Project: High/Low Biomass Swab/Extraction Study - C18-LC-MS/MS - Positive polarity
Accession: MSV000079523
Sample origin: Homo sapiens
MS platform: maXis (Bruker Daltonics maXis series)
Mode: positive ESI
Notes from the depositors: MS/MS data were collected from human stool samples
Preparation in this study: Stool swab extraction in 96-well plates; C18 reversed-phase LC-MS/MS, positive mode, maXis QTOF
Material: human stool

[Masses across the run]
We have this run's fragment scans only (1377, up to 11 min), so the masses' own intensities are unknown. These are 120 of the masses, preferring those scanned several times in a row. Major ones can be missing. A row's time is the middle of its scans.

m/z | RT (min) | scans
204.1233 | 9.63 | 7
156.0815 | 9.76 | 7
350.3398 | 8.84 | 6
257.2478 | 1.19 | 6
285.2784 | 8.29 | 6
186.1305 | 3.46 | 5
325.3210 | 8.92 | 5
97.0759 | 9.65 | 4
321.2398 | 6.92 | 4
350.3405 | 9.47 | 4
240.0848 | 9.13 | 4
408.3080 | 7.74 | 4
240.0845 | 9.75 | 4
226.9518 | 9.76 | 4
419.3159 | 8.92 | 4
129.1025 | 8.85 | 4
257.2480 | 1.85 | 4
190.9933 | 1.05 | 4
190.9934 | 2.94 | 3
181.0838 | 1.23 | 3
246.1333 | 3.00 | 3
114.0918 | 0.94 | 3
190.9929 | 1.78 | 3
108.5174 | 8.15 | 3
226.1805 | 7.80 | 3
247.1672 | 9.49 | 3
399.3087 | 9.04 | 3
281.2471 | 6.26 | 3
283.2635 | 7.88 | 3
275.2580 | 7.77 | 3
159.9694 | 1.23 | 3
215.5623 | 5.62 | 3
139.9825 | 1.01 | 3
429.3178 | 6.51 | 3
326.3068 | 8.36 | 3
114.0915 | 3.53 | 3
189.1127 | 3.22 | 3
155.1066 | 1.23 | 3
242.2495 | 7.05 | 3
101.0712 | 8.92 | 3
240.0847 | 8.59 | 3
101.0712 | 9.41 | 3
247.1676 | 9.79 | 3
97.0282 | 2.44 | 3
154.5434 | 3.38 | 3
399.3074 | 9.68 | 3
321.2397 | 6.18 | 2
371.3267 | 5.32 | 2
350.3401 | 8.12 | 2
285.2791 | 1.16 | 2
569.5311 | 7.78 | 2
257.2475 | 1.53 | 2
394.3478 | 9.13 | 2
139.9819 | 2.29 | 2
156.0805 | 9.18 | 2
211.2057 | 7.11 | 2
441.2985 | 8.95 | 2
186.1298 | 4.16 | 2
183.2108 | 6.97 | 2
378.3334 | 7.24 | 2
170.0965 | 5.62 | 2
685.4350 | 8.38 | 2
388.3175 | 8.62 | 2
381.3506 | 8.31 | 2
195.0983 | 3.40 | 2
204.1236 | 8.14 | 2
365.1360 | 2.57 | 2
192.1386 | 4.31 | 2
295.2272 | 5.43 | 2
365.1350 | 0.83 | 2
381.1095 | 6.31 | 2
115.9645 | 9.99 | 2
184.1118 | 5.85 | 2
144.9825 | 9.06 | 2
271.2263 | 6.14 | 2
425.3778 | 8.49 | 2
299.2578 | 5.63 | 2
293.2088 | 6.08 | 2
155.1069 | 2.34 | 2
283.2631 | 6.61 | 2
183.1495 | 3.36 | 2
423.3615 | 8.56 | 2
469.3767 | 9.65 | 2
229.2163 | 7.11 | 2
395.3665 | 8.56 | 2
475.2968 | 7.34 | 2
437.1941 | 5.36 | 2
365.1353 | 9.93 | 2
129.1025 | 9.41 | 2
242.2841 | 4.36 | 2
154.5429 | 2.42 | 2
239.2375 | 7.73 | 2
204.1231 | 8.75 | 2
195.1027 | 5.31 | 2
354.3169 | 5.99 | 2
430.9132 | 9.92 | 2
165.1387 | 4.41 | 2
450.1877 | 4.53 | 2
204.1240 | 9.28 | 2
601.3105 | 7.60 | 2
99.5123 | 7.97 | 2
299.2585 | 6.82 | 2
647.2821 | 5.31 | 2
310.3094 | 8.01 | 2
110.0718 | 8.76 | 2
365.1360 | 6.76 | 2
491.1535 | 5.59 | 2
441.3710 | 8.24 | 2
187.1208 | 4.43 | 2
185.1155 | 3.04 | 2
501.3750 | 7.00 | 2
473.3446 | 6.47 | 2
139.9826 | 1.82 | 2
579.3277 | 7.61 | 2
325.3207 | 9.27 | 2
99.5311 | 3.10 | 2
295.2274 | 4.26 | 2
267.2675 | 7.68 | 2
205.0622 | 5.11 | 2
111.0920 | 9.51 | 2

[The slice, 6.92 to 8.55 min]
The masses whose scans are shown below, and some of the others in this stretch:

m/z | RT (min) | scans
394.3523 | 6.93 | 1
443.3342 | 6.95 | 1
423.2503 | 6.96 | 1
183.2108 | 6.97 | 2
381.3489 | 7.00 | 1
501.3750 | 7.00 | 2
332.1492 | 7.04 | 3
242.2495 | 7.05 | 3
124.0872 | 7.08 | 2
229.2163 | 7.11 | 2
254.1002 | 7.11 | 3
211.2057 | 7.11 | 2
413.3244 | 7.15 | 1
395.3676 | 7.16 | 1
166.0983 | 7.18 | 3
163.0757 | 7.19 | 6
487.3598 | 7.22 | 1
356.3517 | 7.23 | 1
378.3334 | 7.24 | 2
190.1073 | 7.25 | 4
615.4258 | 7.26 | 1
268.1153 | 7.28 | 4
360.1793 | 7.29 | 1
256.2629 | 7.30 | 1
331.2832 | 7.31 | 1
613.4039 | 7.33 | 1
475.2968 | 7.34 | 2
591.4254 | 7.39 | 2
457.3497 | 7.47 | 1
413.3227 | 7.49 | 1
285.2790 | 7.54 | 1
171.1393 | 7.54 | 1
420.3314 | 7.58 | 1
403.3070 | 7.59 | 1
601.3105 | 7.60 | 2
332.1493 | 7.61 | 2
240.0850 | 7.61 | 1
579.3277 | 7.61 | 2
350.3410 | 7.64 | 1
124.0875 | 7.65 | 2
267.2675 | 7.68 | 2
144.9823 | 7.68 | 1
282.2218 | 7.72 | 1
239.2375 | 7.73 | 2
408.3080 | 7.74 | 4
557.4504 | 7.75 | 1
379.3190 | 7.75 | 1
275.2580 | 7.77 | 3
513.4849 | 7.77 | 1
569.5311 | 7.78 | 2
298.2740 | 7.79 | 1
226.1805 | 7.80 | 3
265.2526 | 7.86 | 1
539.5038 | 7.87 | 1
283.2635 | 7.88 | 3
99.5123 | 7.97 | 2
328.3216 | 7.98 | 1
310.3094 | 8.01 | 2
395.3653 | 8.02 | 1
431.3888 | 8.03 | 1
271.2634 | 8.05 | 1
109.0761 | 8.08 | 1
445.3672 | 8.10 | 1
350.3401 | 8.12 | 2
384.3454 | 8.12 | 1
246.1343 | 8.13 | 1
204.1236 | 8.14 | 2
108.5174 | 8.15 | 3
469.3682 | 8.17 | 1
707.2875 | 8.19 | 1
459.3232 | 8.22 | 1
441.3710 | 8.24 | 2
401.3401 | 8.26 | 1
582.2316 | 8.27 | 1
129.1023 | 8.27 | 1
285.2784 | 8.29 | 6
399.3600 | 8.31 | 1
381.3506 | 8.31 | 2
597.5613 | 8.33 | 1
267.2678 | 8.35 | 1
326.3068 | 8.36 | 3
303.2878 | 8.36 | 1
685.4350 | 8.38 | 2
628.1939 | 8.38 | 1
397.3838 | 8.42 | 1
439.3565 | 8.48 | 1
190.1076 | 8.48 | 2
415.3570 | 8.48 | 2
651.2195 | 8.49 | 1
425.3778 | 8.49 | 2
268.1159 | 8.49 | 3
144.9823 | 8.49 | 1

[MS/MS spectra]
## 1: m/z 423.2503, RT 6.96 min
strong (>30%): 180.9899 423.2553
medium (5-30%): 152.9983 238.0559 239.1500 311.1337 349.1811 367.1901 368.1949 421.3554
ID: Likely formula C20H39O7P ([M+H]+, ion C20H40O7P+).

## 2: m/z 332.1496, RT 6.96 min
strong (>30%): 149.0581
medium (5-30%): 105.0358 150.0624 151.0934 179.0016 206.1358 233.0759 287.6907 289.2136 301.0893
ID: Tentative composition C18H22NO5+. Some main peaks are unassigned, so the spectrum may be mixed.

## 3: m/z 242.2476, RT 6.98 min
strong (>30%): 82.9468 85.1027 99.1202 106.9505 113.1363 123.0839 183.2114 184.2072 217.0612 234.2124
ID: Tentative composition C15H32NO+. A better scan would help confirm this. Some main peaks are unassigned, so the spectrum may be mixed.

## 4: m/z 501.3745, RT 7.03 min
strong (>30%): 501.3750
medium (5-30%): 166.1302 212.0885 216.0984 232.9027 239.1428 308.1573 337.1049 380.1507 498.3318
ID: Tentative composition C26H54NaO7+. Another ion of the same compound would help confirm this. Some main peaks are unassigned, so the spectrum may be mixed.

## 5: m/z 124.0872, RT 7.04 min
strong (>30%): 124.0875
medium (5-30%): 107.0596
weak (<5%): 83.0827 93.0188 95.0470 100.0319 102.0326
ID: Likely formula C6H9N3 ([M+H]+, ion C6H10N3+).
Ranked candidates for C6H9N3 [M+H]+:
34% benzene-1,2,4-triamine, Nc1ccc(N)c(N)c1
20% benzene-1,3,5-triamine, Nc1cc(N)cc(N)c1
4% 3-(1,3-dihydroimidazol-2-ylidene)prop-1-en-1-amine, NC=CC=C1NC=CN1
42% something else
Peak formulas, by exact mass:
m/z 124.0875 precursor
m/z 107.0596 C6H7N2+ loss of NH3

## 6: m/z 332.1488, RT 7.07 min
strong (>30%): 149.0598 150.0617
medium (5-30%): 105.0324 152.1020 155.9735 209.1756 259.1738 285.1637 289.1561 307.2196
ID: Tentative composition C18H22NO5+. A better scan would help confirm this. Some main peaks are unassigned, so the spectrum may be mixed.

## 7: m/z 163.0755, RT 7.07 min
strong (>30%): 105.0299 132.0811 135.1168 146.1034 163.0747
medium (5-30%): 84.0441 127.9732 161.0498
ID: Tentative composition C10H11O2+. A better scan would help confirm this. Some main peaks are unassigned, so the spectrum may be mixed.

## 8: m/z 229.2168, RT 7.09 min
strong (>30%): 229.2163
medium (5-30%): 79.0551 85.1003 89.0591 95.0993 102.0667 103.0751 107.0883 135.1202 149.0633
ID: The ion is C14H29O2+.

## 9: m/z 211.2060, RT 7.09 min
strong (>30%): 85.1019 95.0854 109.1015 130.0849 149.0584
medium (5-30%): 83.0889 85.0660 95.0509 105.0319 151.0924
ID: Tentative composition C14H27O+. Some main peaks are unassigned, so the spectrum may be mixed.

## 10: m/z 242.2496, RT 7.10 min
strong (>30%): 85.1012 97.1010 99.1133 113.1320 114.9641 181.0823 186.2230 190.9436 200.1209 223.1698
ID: Tentative composition C15H32NO+. A better scan would help confirm this. Some main peaks are unassigned, so the spectrum may be mixed.

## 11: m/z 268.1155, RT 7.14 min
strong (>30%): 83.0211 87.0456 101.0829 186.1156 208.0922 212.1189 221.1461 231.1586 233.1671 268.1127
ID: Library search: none. No confident formula. By mass alone: 87.0456 C4H7O2+.

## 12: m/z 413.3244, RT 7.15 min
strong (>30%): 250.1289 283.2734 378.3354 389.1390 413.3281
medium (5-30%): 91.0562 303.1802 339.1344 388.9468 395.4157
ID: Tentative composition C22H46NaO5+. Another ion of the same compound would help confirm this. Some main peaks are unassigned, so the spectrum may be mixed.

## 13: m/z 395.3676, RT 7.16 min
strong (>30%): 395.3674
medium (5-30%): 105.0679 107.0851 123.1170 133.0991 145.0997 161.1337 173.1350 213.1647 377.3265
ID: Tentative composition C29H47+. A better scan would help confirm this.

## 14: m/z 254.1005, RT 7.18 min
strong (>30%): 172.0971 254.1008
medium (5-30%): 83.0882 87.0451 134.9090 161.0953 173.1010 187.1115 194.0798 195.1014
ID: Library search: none. Ranked ion formulas (unconfirmed): C12H16NO5+ 0.12. Losses from the precursor: C2H4O2 to 194.0798. By mass alone: 87.0451 C4H7O2+.

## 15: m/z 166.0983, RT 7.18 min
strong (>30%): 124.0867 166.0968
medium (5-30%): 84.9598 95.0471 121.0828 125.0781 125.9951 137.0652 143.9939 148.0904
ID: Tentative composition C8H12N3O+. A better scan would help confirm this.

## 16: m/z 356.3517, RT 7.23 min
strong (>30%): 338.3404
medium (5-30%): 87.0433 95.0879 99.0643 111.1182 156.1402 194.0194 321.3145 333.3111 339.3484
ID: Tentative composition C22H46NO2+.

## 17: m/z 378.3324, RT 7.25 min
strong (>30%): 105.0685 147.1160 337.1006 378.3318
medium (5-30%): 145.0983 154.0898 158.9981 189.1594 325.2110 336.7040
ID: Tentative composition C22H45NNaO2+. Another ion of the same compound would help confirm this.

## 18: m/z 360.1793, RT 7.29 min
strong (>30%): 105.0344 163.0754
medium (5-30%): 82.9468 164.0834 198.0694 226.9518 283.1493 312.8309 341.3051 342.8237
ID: Tentative composition C20H26NO5+. A better scan would help confirm this. Some main peaks are unassigned, so the spectrum may be mixed.

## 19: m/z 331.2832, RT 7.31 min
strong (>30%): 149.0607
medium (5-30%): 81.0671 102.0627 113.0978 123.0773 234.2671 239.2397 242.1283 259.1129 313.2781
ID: The ion is C19H39O4+. A better scan would help confirm this.

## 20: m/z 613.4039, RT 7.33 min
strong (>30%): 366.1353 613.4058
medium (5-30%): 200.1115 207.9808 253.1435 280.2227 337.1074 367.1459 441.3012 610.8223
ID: Tentative composition C35H58NaO7+. Another ion of the same compound would help confirm this.

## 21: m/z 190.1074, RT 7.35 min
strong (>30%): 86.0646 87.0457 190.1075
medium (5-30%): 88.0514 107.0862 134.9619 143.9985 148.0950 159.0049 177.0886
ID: Tentative composition C8H16NO4+. A better scan would help confirm this.

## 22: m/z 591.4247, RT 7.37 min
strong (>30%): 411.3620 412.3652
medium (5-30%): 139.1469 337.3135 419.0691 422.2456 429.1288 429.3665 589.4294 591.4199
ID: Tentative composition C35H59O7+.
Peak formulas, by exact mass:
m/z 591.4199 precursor
m/z 411.3620 C29H47O+
m/z 337.3135 C22H41O2+
m/z 139.1469 C10H19+

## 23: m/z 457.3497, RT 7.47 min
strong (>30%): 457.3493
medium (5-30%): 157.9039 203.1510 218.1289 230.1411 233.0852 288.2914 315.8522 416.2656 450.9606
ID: Tentative composition C24H50NaO6+. Another ion of the same compound would help confirm this.

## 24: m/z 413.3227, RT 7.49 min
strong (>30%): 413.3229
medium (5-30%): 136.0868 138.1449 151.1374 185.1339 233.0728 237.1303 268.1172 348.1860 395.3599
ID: Tentative composition C22H46NaO5+. Another ion of the same compound would help confirm this.

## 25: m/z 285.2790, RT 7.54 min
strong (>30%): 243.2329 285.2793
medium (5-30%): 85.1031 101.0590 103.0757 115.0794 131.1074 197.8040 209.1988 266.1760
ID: Tentative composition C18H37O2+. Some main peaks are unassigned, so the spectrum may be mixed.

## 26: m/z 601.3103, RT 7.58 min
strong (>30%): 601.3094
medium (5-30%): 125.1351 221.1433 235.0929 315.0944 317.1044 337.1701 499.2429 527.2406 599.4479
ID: Tentative composition C28H51NaO10P+. Another ion of the same compound would help confirm this.

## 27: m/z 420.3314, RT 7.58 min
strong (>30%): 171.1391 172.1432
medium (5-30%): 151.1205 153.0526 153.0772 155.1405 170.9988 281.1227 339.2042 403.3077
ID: [M+NH4]+ of C22H42O6; a weak lead is Triethylene glycol bis(2-ethylhexanoate), CCCCC(CC)C(=O)OCCOCCOCCOC(=O)C(CC)CCCC or something close to it. Some main peaks are unassigned, so the spectrum may be mixed.

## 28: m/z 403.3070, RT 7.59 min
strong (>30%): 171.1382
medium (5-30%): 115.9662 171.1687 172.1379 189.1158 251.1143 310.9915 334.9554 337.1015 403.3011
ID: Elutes with scan 27, and together they fit one molecule, C22H42O6, as [M+NH4]+ there and [M+H]+ here. That would make the ion C22H43O6+.

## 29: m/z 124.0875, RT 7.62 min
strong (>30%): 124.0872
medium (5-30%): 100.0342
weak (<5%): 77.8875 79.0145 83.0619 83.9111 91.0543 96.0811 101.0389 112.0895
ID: Tentative composition C6H10N3+. A better scan would help confirm this.

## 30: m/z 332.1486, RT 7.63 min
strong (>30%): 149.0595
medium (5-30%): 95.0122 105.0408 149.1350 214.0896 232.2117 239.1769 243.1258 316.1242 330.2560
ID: Tentative composition C18H22NO5+. A better scan would help confirm this.
Peak formulas, by exact mass:
m/z 149.0595 C9H9O2+
m/z 95.0122 C5H3O2+

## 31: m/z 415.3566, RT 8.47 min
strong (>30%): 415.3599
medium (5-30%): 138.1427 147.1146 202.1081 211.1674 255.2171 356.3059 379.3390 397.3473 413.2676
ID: Tentative composition C28H47O2+. A better scan would help confirm this. Some main peaks are unassigned, so the spectrum may be mixed.

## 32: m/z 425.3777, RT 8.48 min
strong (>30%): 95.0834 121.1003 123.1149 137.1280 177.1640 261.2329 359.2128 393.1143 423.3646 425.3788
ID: Tentative composition C30H49O+. Some main peaks are unassigned, so the spectrum may be mixed.

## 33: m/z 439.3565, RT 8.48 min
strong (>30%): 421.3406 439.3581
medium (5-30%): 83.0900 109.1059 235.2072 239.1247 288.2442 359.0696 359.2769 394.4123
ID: Tentative composition C30H47O2+. A better scan would help confirm this. Some main peaks are unassigned, so the spectrum may be mixed.

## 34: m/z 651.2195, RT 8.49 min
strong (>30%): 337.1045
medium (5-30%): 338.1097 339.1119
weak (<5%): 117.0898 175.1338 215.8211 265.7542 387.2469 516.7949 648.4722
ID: Likely Diethylene glycol dibenzoate, O=C(OCCOCCOC(=O)c1ccccc1)c1ccccc1 (C18H18O5, [2M+Na]+). Another ion of the same compound would help confirm this.

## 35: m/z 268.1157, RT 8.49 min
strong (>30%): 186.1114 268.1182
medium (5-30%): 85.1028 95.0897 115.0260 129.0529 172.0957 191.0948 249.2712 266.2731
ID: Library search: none. No confident formula. By mass alone: 85.1028 C6H13+.

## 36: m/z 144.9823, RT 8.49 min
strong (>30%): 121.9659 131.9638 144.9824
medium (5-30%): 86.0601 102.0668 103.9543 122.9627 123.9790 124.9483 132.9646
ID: Likely iron adduct ion: FeC3H7NO2+.

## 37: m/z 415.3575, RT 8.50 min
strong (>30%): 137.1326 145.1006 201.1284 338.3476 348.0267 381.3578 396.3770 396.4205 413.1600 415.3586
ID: Tentative composition C28H47O2+. A better scan would help confirm this. Some main peaks are unassigned, so the spectrum may be mixed.

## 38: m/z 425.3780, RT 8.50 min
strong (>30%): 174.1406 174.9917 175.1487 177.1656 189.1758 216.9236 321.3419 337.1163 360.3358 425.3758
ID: The ion is C30H49O+. A better scan would help confirm this. Some main peaks are unassigned, so the spectrum may be mixed.

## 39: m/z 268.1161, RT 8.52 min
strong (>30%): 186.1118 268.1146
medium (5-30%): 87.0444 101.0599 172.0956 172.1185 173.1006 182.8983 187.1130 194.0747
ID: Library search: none. No confident formula. By mass alone: 87.0444 C4H7O2+.

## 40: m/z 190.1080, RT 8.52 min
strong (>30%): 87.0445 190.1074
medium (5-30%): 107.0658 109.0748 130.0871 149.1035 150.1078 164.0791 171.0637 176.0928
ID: Tentative composition C8H16NO4+.
Peak formulas, by exact mass:
m/z 190.1074 precursor
m/z 176.0928 C7H14NO4+ loss of CH2
m/z 130.0871 C6H12NO2+ loss of C2H4O2
m/z 87.0445 C4H7O2+

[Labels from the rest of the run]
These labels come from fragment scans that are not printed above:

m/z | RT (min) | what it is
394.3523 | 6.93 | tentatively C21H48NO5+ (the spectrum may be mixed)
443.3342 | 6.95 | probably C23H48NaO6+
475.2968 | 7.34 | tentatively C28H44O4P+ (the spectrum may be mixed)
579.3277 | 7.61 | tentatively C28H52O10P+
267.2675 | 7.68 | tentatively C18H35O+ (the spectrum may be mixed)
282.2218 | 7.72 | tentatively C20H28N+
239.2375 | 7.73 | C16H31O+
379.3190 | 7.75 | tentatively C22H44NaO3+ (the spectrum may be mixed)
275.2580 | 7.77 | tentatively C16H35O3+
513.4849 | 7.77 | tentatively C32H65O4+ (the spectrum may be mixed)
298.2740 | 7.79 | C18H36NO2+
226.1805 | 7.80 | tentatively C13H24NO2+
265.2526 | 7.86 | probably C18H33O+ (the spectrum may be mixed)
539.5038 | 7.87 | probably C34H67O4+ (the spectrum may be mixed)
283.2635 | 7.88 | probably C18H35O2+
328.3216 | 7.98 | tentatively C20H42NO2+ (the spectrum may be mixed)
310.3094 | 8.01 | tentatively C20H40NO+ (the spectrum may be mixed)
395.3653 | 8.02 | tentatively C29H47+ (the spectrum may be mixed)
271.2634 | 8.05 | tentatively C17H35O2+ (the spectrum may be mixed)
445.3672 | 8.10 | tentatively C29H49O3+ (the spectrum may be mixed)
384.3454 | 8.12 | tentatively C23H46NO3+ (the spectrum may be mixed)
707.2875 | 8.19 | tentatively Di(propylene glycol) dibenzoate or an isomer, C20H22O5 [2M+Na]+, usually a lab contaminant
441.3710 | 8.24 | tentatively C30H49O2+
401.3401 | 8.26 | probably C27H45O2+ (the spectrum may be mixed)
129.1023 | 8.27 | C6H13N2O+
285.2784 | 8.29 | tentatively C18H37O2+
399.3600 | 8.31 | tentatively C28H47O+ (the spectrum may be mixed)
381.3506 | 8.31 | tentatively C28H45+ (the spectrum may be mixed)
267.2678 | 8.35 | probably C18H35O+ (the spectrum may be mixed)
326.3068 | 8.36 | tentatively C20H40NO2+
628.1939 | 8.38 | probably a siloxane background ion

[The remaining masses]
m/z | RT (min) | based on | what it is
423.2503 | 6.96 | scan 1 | probably C20H39O7P [M+H]+
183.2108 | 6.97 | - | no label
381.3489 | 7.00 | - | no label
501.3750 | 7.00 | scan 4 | tentatively C26H54NaO7+ (the spectrum may be mixed)
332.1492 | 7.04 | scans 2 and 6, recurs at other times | tentatively C18H22NO5+ (the spectrum may be mixed) (perhaps background, or a peak's tail)
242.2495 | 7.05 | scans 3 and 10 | tentatively C15H32NO+ (the spectrum may be mixed)
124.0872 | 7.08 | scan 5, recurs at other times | probably C6H9N3 [M+H]+ (perhaps background, or a peak's tail)
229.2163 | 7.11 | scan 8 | probably C14H29O2+
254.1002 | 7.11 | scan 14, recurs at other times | no label (perhaps background, or a peak's tail)
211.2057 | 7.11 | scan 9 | tentatively C14H27O+ (the spectrum may be mixed)
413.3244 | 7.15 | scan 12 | tentatively C22H46NaO5+ (the spectrum may be mixed)
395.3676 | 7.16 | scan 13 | tentatively C29H47+
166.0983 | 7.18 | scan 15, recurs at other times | tentatively C8H12N3O+ (perhaps background, or a peak's tail)
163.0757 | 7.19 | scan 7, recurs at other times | tentatively C10H11O2+ (the spectrum may be mixed) (perhaps background, or a peak's tail)
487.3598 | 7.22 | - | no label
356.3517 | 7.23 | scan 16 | tentatively C22H46NO2+
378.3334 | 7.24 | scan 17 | tentatively C22H45NNaO2+
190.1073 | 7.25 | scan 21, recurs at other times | tentatively C8H16NO4+ (perhaps background, or a peak's tail)
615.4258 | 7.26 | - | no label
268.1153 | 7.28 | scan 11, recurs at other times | no label (perhaps background, or a peak's tail)
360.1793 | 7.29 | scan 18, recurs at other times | tentatively C20H26NO5+ (the spectrum may be mixed) (perhaps background, or a peak's tail)
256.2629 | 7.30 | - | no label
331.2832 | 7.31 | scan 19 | probably C19H39O4+
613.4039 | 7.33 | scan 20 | tentatively C35H58NaO7+
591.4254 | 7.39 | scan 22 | tentatively C35H59O7+
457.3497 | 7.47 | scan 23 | tentatively C24H50NaO6+
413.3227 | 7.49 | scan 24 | tentatively C22H46NaO5+
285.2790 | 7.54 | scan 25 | tentatively C18H37O2+ (the spectrum may be mixed)
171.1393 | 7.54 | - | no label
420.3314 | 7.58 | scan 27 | tentatively Triethylene glycol bis(2-ethylhexanoate) or an isomer, C22H42O6 [M+NH4]+ (the spectrum may be mixed), usually a lab contaminant
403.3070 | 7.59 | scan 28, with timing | probably [M+H]+ of the molecule that gives 420.3314 (tentatively Triethylene glycol bis(2-ethylhexanoate) or an isomer), usually a lab contaminant
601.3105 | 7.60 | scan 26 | tentatively C28H51NaO10P+
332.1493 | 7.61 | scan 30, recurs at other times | tentatively C18H22NO5+ (perhaps background, or a peak's tail)
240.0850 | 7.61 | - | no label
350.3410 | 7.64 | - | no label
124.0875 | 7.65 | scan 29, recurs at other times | tentatively C6H10N3+ (perhaps background, or a peak's tail)
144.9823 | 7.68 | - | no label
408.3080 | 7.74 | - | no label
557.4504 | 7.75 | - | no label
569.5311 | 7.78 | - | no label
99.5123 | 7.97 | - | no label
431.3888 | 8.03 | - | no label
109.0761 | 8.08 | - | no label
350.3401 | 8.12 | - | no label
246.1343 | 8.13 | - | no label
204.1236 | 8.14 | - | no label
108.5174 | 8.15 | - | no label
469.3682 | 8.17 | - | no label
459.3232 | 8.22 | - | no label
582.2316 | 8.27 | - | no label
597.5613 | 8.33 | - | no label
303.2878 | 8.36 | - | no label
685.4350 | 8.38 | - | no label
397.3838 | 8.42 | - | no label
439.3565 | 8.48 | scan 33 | tentatively C30H47O2+ (the spectrum may be mixed)
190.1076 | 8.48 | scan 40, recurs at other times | tentatively C8H16NO4+ (perhaps background, or a peak's tail)
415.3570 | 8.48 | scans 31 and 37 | tentatively C28H47O2+ (the spectrum may be mixed)
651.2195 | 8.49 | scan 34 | likely Diethylene glycol dibenzoate, C18H18O5 [2M+Na]+, usually a lab contaminant
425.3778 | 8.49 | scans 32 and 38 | tentatively C30H49O+ (the spectrum may be mixed)
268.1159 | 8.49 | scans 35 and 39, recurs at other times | no label (perhaps background, or a peak's tail)
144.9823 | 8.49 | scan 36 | probably an iron adduct ion

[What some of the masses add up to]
- At 7.58 min, 2 masses probably come from one molecule, tentatively Triethylene glycol bis(2-ethylhexanoate) or an isomer (C22H42O6), usually a lab contaminant: 420.3314 [M+NH4]+ and 403.3070 [M+H]+.